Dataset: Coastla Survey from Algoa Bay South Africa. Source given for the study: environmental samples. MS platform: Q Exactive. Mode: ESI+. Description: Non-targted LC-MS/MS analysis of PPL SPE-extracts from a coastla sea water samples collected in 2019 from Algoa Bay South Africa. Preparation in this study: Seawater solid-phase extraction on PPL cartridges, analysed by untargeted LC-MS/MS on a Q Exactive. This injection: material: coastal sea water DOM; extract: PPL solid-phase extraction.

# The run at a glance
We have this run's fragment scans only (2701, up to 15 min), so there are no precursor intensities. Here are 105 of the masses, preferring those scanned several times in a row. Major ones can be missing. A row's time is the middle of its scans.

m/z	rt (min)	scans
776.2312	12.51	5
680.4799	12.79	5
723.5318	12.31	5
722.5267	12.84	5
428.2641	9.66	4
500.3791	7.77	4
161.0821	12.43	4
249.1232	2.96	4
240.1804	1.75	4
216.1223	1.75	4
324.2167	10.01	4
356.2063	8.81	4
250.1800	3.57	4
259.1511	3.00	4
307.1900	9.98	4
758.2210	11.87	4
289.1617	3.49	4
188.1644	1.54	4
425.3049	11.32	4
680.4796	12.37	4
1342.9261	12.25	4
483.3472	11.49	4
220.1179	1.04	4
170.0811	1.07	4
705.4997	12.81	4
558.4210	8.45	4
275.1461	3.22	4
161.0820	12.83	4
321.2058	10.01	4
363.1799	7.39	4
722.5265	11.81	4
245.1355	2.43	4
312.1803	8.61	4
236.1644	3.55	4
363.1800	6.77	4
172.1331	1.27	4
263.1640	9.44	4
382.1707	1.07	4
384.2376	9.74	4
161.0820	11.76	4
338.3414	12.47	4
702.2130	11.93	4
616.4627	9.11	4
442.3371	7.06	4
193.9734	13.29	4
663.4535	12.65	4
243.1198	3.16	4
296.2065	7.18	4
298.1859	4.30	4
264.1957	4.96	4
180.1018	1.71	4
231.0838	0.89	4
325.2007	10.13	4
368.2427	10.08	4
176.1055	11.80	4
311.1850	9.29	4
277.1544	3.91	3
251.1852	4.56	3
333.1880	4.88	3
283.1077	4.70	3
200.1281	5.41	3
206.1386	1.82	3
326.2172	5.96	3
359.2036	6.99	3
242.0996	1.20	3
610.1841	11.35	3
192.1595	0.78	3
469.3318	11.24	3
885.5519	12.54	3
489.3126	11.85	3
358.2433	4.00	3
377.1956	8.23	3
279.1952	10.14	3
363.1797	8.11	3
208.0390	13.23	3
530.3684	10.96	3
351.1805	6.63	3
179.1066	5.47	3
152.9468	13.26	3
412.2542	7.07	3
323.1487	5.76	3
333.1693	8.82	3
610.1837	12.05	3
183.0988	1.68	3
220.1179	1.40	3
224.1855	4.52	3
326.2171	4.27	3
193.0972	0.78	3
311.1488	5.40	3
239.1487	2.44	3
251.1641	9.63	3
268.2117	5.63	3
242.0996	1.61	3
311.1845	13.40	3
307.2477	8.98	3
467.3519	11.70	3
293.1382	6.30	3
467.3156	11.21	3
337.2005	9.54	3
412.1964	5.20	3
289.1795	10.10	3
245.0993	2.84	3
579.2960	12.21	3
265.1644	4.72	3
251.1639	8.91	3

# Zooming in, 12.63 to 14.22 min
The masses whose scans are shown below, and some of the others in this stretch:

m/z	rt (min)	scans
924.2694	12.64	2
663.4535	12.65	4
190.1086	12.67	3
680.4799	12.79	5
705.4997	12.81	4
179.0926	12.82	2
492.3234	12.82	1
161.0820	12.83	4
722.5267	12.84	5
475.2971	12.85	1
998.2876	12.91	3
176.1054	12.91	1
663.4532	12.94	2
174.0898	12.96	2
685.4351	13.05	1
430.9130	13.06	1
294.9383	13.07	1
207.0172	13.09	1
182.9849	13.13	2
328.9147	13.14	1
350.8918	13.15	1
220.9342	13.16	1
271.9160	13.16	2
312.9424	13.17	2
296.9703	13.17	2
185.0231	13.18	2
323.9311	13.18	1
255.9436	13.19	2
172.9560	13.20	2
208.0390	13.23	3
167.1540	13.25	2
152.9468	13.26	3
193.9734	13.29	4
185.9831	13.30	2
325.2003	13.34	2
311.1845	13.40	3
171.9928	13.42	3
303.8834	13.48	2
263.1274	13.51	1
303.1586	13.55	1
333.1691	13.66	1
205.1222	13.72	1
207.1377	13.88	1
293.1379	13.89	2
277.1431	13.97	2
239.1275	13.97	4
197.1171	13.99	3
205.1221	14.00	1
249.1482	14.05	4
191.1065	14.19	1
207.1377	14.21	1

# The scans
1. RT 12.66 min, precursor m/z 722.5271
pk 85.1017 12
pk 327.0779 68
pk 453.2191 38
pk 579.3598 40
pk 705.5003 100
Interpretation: Tentative composition C45H73NO4P+. (p = 0.51).
Structure candidates for C45H69O4P [M+NH4]+, most likely first: tris(4-nonylphenyl) phosphate, CCCCCCCCCc1ccc(OP(=O)(Oc2ccc(CCCCCCCCC)cc2)Oc2ccc(CCCCCCCCC)cc2)cc1, p=0.20; tris(2-nonylphenyl) phosphate, CCCCCCCCCc1ccccc1OP(=O)(Oc1ccccc1CCCCCCCCC)Oc1ccccc1CCCCCCCCC, p=0.05; (3-nonylphenyl) bis(4-nonylphenyl) phosphate, CCCCCCCCCc1ccc(OP(=O)(Oc2ccc(CCCCCCCCC)cc2)Oc2cccc(CCCCCCCCC)c2)cc1, p=0.03; CC(C)CCCCCCc1ccc(OP(=O)(Oc2ccc(CCCCCCC(C)C)cc2)Oc2ccc(CCCCCCC(C)C)cc2)cc1 (in silico), p=0.03; other, p=0.69
Peak formulas, by exact mass: 85.1017: C6H13+; 327.0779: C18H16O4P+; 453.2191: C27H34O4P+; 579.3598: C36H52O4P+; 705.5003: C45H70O4P+ loss of NH3

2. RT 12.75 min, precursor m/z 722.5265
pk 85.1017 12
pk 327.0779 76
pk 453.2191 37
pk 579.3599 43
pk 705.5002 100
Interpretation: Tentative composition C45H73NO4P+. (p = 0.51).
Structure candidates for C45H69O4P [M+NH4]+, most likely first: tris(4-nonylphenyl) phosphate, CCCCCCCCCc1ccc(OP(=O)(Oc2ccc(CCCCCCCCC)cc2)Oc2ccc(CCCCCCCCC)cc2)cc1, p=0.20; tris(2-nonylphenyl) phosphate, CCCCCCCCCc1ccccc1OP(=O)(Oc1ccccc1CCCCCCCCC)Oc1ccccc1CCCCCCCCC, p=0.05; (3-nonylphenyl) bis(4-nonylphenyl) phosphate, CCCCCCCCCc1ccc(OP(=O)(Oc2ccc(CCCCCCCCC)cc2)Oc2cccc(CCCCCCCCC)c2)cc1, p=0.03; CC(C)CCCCCCc1ccc(OP(=O)(Oc2ccc(CCCCCCC(C)C)cc2)Oc2ccc(CCCCCCC(C)C)cc2)cc1 (in silico), p=0.03; other, p=0.69
Peak formulas, by exact mass: 85.1017: C6H13+; 327.0779: C18H16O4P+; 453.2191: C27H34O4P+; 579.3599: C36H52O4P+; 705.5002: C45H70O4P+ loss of NH3

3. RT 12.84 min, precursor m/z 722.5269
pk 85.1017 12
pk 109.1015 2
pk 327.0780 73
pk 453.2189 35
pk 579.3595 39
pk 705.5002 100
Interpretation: Tentative composition C45H73NO4P+. (p = 0.51).
Structure candidates for C45H69O4P [M+NH4]+, most likely first: tris(4-nonylphenyl) phosphate, CCCCCCCCCc1ccc(OP(=O)(Oc2ccc(CCCCCCCCC)cc2)Oc2ccc(CCCCCCCCC)cc2)cc1, p=0.20; tris(2-nonylphenyl) phosphate, CCCCCCCCCc1ccccc1OP(=O)(Oc1ccccc1CCCCCCCCC)Oc1ccccc1CCCCCCCCC, p=0.05; (3-nonylphenyl) bis(4-nonylphenyl) phosphate, CCCCCCCCCc1ccc(OP(=O)(Oc2ccc(CCCCCCCCC)cc2)Oc2cccc(CCCCCCCCC)c2)cc1, p=0.03; CC(C)CCCCCCc1ccc(OP(=O)(Oc2ccc(CCCCCCC(C)C)cc2)Oc2ccc(CCCCCCC(C)C)cc2)cc1 (in silico), p=0.03; other, p=0.69
Peak formulas, by exact mass: 85.1017: C6H13+; 327.0780: C18H16O4P+; 453.2189: C27H34O4P+; 579.3595: C36H52O4P+; 705.5002: C45H70O4P+ loss of NH3

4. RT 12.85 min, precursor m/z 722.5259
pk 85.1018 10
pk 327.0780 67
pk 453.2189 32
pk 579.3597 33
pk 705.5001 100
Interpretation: Tentative composition C45H73NO4P+. (p = 0.51).
Structure candidates for C45H69O4P [M+NH4]+, most likely first: tris(4-nonylphenyl) phosphate, CCCCCCCCCc1ccc(OP(=O)(Oc2ccc(CCCCCCCCC)cc2)Oc2ccc(CCCCCCCCC)cc2)cc1, p=0.20; tris(2-nonylphenyl) phosphate, CCCCCCCCCc1ccccc1OP(=O)(Oc1ccccc1CCCCCCCCC)Oc1ccccc1CCCCCCCCC, p=0.05; (3-nonylphenyl) bis(4-nonylphenyl) phosphate, CCCCCCCCCc1ccc(OP(=O)(Oc2ccc(CCCCCCCCC)cc2)Oc2cccc(CCCCCCCCC)c2)cc1, p=0.03; CC(C)CCCCCCc1ccc(OP(=O)(Oc2ccc(CCCCCCC(C)C)cc2)Oc2ccc(CCCCCCC(C)C)cc2)cc1 (in silico), p=0.03; other, p=0.69
Peak formulas, by exact mass: 85.1018: C6H13+; 327.0780: C18H16O4P+; 453.2189: C27H34O4P+; 579.3597: C36H52O4P+; 705.5001: C45H70O4P+ loss of NH3

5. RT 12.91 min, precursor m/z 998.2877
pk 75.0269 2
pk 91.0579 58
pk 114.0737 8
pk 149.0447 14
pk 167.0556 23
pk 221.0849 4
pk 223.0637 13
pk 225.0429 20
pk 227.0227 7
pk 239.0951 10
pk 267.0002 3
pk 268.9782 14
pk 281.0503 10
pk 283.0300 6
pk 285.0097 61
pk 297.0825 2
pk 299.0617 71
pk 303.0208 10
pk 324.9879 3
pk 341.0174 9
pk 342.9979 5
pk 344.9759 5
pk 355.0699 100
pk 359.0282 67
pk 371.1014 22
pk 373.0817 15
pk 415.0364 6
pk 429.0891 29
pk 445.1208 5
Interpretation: Likely siloxane background ion. (p = 0.95)

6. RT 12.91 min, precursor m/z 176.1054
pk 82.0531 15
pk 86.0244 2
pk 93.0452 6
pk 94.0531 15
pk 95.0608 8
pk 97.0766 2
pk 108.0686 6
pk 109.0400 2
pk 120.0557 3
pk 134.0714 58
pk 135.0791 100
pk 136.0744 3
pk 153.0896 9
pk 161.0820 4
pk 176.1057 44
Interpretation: Fragments with one fitting formula: 134.0714 C7H8N3+. No formula scored well. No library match.

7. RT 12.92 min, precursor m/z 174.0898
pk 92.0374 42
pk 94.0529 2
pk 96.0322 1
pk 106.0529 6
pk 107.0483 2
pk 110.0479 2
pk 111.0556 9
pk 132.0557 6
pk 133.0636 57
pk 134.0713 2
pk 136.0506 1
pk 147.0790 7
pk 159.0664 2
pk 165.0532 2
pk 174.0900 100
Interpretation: Neutral losses: HCN to 147.0790. Fragments with one fitting formula: 132.0557 C7H6N3+. No formula scored well. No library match.

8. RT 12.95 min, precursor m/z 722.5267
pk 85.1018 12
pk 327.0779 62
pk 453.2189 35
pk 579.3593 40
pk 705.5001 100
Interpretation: Tentative composition C45H73NO4P+. (p = 0.51).
Structure candidates for C45H69O4P [M+NH4]+, most likely first: tris(4-nonylphenyl) phosphate, CCCCCCCCCc1ccc(OP(=O)(Oc2ccc(CCCCCCCCC)cc2)Oc2ccc(CCCCCCCCC)cc2)cc1, p=0.20; tris(2-nonylphenyl) phosphate, CCCCCCCCCc1ccccc1OP(=O)(Oc1ccccc1CCCCCCCCC)Oc1ccccc1CCCCCCCCC, p=0.05; (3-nonylphenyl) bis(4-nonylphenyl) phosphate, CCCCCCCCCc1ccc(OP(=O)(Oc2ccc(CCCCCCCCC)cc2)Oc2cccc(CCCCCCCCC)c2)cc1, p=0.03; CC(C)CCCCCCc1ccc(OP(=O)(Oc2ccc(CCCCCCC(C)C)cc2)Oc2ccc(CCCCCCC(C)C)cc2)cc1 (in silico), p=0.03; other, p=0.69
Peak formulas, by exact mass: 85.1018: C6H13+; 327.0779: C18H16O4P+; 453.2189: C27H34O4P+; 579.3593: C36H52O4P+; 705.5001: C45H70O4P+ loss of NH3

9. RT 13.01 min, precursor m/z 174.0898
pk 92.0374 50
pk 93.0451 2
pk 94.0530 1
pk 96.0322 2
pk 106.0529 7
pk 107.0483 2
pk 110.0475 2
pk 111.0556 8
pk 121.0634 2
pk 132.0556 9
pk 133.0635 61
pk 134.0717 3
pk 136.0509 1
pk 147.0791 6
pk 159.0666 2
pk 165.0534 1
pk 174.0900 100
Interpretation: Fragments with one fitting formula: 132.0556 C7H6N3+. No formula scored well. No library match.

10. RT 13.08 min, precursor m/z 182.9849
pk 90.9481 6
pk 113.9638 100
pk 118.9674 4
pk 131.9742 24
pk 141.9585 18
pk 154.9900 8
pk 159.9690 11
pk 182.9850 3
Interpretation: Likely inorganic or metal-containing ion. (p = 0.80)

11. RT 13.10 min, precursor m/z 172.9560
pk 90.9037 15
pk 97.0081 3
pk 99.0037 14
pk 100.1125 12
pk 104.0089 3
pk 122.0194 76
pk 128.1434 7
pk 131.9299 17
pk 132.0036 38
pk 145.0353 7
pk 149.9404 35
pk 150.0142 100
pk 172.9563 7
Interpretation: Reads as iron adduct ion (FeC4H6N2Cl+). This scan alone may not settle the call. (p = 0.95)

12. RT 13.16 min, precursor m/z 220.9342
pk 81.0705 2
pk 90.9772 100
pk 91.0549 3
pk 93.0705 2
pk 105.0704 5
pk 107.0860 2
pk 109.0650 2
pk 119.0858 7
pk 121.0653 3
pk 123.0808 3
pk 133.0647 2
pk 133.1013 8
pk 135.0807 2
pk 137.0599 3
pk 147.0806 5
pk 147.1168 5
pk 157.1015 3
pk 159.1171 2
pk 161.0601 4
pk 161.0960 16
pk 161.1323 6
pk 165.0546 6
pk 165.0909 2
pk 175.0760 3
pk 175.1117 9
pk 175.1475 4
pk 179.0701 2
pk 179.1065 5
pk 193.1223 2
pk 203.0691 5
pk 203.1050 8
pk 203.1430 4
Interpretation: No formula scored well. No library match.

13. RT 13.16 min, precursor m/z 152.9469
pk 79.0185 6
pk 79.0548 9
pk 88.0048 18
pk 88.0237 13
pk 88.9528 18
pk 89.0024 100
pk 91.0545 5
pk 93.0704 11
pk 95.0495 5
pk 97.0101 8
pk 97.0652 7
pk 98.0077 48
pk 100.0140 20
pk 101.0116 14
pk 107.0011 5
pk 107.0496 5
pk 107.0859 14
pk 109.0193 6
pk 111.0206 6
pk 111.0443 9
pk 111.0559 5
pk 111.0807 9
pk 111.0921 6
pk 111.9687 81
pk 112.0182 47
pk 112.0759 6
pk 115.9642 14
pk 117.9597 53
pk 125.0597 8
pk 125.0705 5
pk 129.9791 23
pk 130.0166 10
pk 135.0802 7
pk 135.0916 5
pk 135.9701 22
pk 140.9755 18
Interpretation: No formula scored well. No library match.

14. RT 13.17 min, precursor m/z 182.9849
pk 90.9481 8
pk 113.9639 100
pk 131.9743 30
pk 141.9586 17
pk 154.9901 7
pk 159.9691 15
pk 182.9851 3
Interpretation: Likely inorganic or metal-containing ion. (p = 0.80)

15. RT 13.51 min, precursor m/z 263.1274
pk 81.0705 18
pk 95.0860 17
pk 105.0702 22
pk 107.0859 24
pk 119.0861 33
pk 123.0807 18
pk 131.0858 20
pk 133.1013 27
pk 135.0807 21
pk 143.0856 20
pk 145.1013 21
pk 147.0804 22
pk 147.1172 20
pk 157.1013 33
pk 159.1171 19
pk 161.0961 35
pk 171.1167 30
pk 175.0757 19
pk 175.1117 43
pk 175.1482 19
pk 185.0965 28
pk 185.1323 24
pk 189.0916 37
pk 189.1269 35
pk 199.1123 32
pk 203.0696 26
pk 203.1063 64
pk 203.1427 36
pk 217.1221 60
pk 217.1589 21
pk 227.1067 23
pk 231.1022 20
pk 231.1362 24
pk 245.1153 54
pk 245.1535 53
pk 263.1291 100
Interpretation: The ion is C15H19O4+. (p = 1.00).
Peak formulas, by exact mass: 81.0705: C6H9+; 95.0860: C7H11+; 105.0702: C8H9+; 107.0859: C8H11+; 119.0861: C9H11+; 123.0807: C8H11O+; 131.0858: C10H11+; 135.0807: C9H11O+; 143.0856: C11H11+; 145.1013: C11H13+; 147.0804: C10H11O+; 147.1172: C11H15+; 157.1013: C12H13+; 159.1171: C12H15+; 161.0961: C11H13O+; 171.1167: C13H15+ loss of C2H4O4; 175.0757: C11H11O2+ loss of C4H8O2; 175.1117: C12H15O+ loss of C3H4O3; 175.1482: C13H19+ loss of C2O4; 185.0965: C13H13O+ loss of C2H6O3; 185.1323: C14H17+ loss of CH2O4; 189.0916: C12H13O2+ loss of C3H6O2; 189.1269: C13H17O+ loss of C2H2O3; 199.1123: C14H15O+ loss of CH2O2 + H2O; 203.0696: C12H11O3+ loss of C3H8O; 203.1063: C13H15O2+ loss of C2H4O2; 217.1221: C14H17O2+ loss of CH2O2; 227.1067: C15H15O2+ loss of 2 H2O; 231.1022: C14H15O3+ loss of CH4O; 263.1291: precursor

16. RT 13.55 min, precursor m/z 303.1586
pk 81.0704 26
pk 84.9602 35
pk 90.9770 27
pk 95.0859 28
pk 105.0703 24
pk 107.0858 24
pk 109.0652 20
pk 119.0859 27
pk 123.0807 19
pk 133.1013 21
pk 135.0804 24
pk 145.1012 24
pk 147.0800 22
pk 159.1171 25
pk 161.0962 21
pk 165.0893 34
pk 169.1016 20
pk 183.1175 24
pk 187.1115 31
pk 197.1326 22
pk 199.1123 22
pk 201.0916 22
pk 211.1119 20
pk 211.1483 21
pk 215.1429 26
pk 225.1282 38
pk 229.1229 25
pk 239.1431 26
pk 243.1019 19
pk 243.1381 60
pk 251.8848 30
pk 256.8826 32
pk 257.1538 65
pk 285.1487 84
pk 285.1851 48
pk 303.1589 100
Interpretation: The ion is C18H23O4+. (p = 0.99).
Peak formulas, by exact mass: 81.0704: C6H9+; 95.0859: C7H11+; 105.0703: C8H9+; 107.0858: C8H11+; 109.0652: C7H9O+; 119.0859: C9H11+; 123.0807: C8H11O+; 135.0804: C9H11O+; 145.1012: C11H13+; 147.0800: C10H11O+; 159.1171: C12H15+; 161.0962: C11H13O+; 169.1016: C13H13+; 183.1175: C14H15+; 187.1115: C13H15O+; 197.1326: C15H17+; 199.1123: C14H15O+; 201.0916: C13H13O2+; 211.1119: C15H15O+ loss of C3H8O3; 211.1483: C16H19+ loss of C2H4O4; 215.1429: C15H19O+ loss of C3H4O3; 225.1282: C16H17O+ loss of C2H6O3; 229.1229: C15H17O2+ loss of C3H6O2; 239.1431: C17H19O+ loss of CH2O2 + H2O; 243.1019: C15H15O3+ loss of C3H8O; 243.1381: C16H19O2+ loss of C2H4O2; 257.1538: C17H21O2+ loss of CH2O2; 285.1487: C18H21O3+ loss of H2O; 303.1589: precursor

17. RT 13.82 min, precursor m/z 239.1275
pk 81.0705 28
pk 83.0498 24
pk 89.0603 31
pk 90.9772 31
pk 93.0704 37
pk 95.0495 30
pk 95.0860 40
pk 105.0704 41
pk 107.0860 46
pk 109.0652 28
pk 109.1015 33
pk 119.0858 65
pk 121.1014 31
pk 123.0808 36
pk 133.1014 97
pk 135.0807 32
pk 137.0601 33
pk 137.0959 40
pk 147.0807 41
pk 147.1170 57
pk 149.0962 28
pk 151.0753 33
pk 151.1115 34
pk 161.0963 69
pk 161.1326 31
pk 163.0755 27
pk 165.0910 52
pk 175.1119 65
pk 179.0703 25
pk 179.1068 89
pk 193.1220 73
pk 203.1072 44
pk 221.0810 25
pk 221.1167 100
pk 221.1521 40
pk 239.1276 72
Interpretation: Level 3: related to the [M+H]+ ion of Methyl jasmonate, CCC=CCC1C(=O)CCC1CC(=O)OC, with +O -H2 (+13.9793 Da). (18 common, 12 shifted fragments) That gives C13H18O4 ([M+H]+). Treat the relationship as a lead only.
Peak formulas, by exact mass: 81.0705: C6H9+; 83.0498: C5H7O+; 93.0704: C7H9+; 95.0495: C6H7O+; 95.0860: C7H11+; 105.0704: C8H9+; 107.0860: C8H11+; 109.0652: C7H9O+; 109.1015: C8H13+; 119.0858: C9H11+; 123.0808: C8H11O+; 135.0807: C9H11O+; 137.0601: C8H9O2+; 137.0959: C9H13O+; 147.0807: C10H11O+ loss of C3H8O3; 147.1170: C11H15+ loss of C2H4O4; 149.0962: C10H13O+ loss of C3H6O3; 151.0753: C9H11O2+ loss of C4H8O2; 151.1115: C10H15O+ loss of C3H4O3; 161.0963: C11H13O+ loss of C2H6O3; 161.1326: C12H17+ loss of CH2O4; 163.0755: C10H11O2+ loss of C3H8O2; 165.0910: C10H13O2+ loss of C3H6O2; 175.1119: C12H15O+ loss of CH2O2 + H2O; 179.0703: C10H11O3+ loss of C3H8O; 179.1068: C11H15O2+ loss of C2H4O2; 193.1220: C12H17O2+ loss of CH2O2; 203.1072: C13H15O2+ loss of 2 H2O; 221.1167: C13H17O3+ loss of H2O; 239.1276: precursor

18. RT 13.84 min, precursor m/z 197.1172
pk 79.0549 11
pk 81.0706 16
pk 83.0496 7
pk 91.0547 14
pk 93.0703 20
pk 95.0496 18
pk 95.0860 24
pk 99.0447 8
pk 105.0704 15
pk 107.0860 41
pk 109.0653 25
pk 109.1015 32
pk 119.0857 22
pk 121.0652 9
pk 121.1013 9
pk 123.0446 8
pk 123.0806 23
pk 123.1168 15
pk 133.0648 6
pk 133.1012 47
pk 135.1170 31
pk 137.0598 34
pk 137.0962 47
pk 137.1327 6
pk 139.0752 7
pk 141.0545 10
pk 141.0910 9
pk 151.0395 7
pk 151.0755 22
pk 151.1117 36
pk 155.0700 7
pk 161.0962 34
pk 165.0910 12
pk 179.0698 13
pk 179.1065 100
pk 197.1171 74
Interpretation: C11H16O3, [M+H]+: Loliolide or an isomer (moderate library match). CC1(C)CC(O)CC2(C)OC(=O)C=C12.
Peak formulas, by exact mass: 79.0549: C6H7+; 81.0706: C6H9+; 83.0496: C5H7O+; 91.0547: C7H7+; 93.0703: C7H9+; 95.0496: C6H7O+; 95.0860: C7H11+; 99.0447: C5H7O2+ loss of C6H10O; 105.0704: C8H9+ loss of C3H8O3; 107.0860: C8H11+ loss of C3H6O3; 109.0653: C7H9O+ loss of C4H8O2; 109.1015: C8H13+ loss of C3H4O3; 119.0857: C9H11+ loss of C2H6O3; 121.0652: C8H9O+ loss of C3H8O2; 123.0446: C7H7O2+ loss of C4H10O; 123.0806: C8H11O+ loss of C3H6O2; 123.1168: C9H15+ loss of C2H2O3; 135.1170: C10H15+ loss of CH2O3; 137.0598: C8H9O2+ loss of C3H8O; 137.0962: C9H13O+ loss of C2H4O2; 151.0755: C9H11O2+ loss of C2H6O; 151.1117: C10H15O+ loss of CH2O2; 161.0962: C11H13O+ loss of 2 H2O; 179.1065: C11H15O2+ loss of H2O; 197.1171: precursor

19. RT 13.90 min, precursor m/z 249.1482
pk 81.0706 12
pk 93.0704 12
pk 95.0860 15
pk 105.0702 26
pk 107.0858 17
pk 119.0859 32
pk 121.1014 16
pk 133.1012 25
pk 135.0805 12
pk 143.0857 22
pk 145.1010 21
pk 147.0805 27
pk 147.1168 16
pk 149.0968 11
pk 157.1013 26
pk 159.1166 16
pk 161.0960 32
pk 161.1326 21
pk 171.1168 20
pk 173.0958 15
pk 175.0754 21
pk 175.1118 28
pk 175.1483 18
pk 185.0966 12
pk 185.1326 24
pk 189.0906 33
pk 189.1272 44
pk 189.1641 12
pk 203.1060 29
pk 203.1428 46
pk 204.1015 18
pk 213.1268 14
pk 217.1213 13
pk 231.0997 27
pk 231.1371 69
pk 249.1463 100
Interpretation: Level 3: C15H20O3 | [M+H]+ | parthenolide or isomer | C=C1C(=O)OC2C1CCC(C)=CCCC1(C)OC21 Ambiguous: Damsin (C=C1C(=O)OC2C1CCC(C)C1CCC(=O)C12C) fits too. (Lipids and lipid-like molecules > Prenol lipids).
Peak formulas, by exact mass: 81.0706: C6H9+; 93.0704: C7H9+; 95.0860: C7H11+; 105.0702: C8H9+; 107.0858: C8H11+; 119.0859: C9H11+; 143.0857: C11H11+; 145.1010: C11H13+; 147.0805: C10H11O+; 147.1168: C11H15+; 157.1013: C12H13+ loss of C3H8O3; 159.1166: C12H15+ loss of C3H6O3; 161.0960: C11H13O+ loss of C4H8O2; 161.1326: C12H17+ loss of C3H4O3; 171.1168: C13H15+ loss of C2H6O3; 173.0958: C12H13O+ loss of C3H8O2; 175.0754: C11H11O2+ loss of C4H10O; 175.1118: C12H15O+ loss of C3H6O2; 175.1483: C13H19+ loss of C2H2O3; 185.1326: C14H17+ loss of CH2O2 + H2O; 189.0906: C12H13O2+ loss of C3H8O; 189.1272: C13H17O+ loss of C2H4O2; 203.1060: C13H15O2+ loss of C2H6O; 203.1428: C14H19O+ loss of CH2O2; 213.1268: C15H17O+ loss of 2 H2O; 231.1371: C15H19O2+ loss of H2O; 249.1463: precursor

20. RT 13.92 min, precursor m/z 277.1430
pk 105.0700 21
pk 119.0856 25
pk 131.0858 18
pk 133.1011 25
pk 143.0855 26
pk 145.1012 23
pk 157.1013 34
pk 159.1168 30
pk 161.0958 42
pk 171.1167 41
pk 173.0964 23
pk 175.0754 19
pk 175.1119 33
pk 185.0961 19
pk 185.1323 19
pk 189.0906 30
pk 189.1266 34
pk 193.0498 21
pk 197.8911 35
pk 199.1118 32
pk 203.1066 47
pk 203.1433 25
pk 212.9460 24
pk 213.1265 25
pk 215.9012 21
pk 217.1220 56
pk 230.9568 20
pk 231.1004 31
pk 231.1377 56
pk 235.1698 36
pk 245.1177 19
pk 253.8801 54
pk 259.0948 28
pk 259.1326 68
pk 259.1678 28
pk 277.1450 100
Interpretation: The ion is C16H21O4+. (p = 1.00).
Peak formulas, by exact mass: 105.0700: C8H9+; 119.0856: C9H11+; 131.0858: C10H11+; 143.0855: C11H11+; 145.1012: C11H13+; 157.1013: C12H13+; 159.1168: C12H15+; 161.0958: C11H13O+; 171.1167: C13H15+; 173.0964: C12H13O+; 175.0754: C11H11O2+; 175.1119: C12H15O+; 185.0961: C13H13O+ loss of C3H8O3; 185.1323: C14H17+ loss of C2H4O4; 189.0906: C12H13O2+ loss of C4H8O2; 189.1266: C13H17O+ loss of C3H4O3; 193.0498: C10H9O4+ loss of C6H12; 199.1118: C14H15O+ loss of C2H6O3; 203.1066: C13H15O2+ loss of C3H6O2; 203.1433: C14H19O+ loss of C2H2O3; 213.1265: C15H17O+ loss of CH2O2 + H2O; 217.1220: C14H17O2+ loss of C2H4O2; 231.1377: C15H19O2+ loss of CH2O2; 245.1177: C15H17O3+ loss of CH4O; 259.1326: C16H19O3+ loss of H2O; 277.1450: precursor

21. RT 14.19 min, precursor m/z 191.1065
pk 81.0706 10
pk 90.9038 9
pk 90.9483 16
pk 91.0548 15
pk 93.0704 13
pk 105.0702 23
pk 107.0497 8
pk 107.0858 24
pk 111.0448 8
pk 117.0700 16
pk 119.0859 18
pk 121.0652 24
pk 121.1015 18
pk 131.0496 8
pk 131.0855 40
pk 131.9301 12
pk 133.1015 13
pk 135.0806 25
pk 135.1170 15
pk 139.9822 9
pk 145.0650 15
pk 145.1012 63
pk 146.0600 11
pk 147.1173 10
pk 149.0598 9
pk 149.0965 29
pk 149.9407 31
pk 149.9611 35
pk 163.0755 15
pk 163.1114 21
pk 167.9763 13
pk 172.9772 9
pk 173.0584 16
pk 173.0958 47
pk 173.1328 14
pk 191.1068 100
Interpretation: The ion is C12H15O2+. (p = 1.00).
Peak formulas, by exact mass: 81.0706: C6H9+; 91.0548: C7H7+; 93.0704: C7H9+ loss of C5H6O2; 105.0702: C8H9+ loss of C4H6O2; 107.0497: C7H7O+ loss of C5H8O; 107.0858: C8H11+ loss of C4H4O2; 111.0448: C6H7O2+ loss of C6H8; 117.0700: C9H9+ loss of C3H6O2; 119.0859: C9H11+ loss of C3H4O2; 121.0652: C8H9O+ loss of C4H6O; 131.0496: C9H7O+ loss of C3H8O; 131.0855: C10H11+ loss of C2H4O2; 135.0806: C9H11O+ loss of C3H4O; 135.1170: C10H15+ loss of C2O2; 145.0650: C10H9O+ loss of C2H6O; 145.1012: C11H13+ loss of CH2O2; 147.1173: C11H15+ loss of CO2; 149.0598: C9H9O2+ loss of C3H6; 149.0965: C10H13O+ loss of C2H2O; 163.0755: C10H11O2+ loss of C2H4; 163.1114: C11H15O+ loss of CO; 173.0958: C12H13O+ loss of H2O; 191.1068: precursor

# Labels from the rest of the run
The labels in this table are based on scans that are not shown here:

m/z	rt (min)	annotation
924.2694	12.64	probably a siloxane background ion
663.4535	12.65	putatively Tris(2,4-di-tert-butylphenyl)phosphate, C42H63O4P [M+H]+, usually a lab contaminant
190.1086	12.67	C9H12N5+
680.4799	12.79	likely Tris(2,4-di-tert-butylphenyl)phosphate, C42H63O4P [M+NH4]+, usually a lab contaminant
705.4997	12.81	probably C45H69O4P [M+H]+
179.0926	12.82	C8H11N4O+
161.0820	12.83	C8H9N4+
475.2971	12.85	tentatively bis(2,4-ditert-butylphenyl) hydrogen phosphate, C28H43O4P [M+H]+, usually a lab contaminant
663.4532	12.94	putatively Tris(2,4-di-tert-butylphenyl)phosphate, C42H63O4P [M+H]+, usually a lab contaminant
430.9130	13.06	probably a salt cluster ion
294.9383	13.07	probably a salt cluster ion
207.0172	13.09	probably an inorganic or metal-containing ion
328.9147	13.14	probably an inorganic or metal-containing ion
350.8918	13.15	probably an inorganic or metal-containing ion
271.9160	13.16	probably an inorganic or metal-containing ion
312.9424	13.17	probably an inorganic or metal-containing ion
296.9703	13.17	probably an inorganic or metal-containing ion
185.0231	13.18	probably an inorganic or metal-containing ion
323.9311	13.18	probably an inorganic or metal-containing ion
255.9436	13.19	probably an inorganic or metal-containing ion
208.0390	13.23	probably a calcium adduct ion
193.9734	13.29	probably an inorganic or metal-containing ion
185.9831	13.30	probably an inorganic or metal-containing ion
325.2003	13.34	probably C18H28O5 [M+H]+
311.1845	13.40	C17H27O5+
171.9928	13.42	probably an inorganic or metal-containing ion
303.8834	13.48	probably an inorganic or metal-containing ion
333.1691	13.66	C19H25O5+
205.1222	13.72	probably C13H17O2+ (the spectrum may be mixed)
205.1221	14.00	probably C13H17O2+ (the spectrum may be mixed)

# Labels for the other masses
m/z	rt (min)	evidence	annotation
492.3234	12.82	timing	probably [M+NH4]+ of the molecule that gives 475.2971 (C28H43O4P), usually a lab contaminant
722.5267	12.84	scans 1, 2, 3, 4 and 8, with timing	probably [M+NH4]+ of the molecule that gives 705.4997 (C45H69O4P)
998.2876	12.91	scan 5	probably a siloxane background ion
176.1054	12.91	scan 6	unassigned
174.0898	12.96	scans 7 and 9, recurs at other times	unassigned (perhaps background, or a peak's tail)
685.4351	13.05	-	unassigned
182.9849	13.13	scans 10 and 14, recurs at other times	probably an inorganic or metal-containing ion (perhaps background, or a peak's tail)
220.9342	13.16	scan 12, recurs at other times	unassigned (perhaps background, or a peak's tail)
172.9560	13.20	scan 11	probably an iron adduct ion
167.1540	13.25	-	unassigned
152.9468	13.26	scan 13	unassigned
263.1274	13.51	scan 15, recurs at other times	C15H19O4+ (perhaps background, or a peak's tail)
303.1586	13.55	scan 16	C18H23O4+
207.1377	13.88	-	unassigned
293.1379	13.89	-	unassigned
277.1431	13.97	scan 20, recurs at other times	C16H21O4+ (perhaps background, or a peak's tail)
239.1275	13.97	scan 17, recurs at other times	probably C13H18O4 [M+H]+ (perhaps background, or a peak's tail)
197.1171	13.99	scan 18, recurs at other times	tentatively Loliolide or an isomer, C11H16O3 [M+H]+ (perhaps background, or a peak's tail)
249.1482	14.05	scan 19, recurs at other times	tentatively parthenolide or an isomer, C15H20O3 [M+H]+ (perhaps background, or a peak's tail)
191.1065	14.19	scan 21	C12H15O2+
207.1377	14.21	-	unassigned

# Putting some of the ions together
- At 12.81 min, 2 masses probably come from one molecule, C45H69O4P: 705.4997 [M+H]+ and 722.5267 [M+NH4]+.
- At 12.85 min, 2 masses probably come from one molecule, tentatively bis(2,4-ditert-butylphenyl) hydrogen phosphate (C28H43O4P), usually a lab contaminant: 475.2971 [M+H]+ and 492.3234 [M+NH4]+.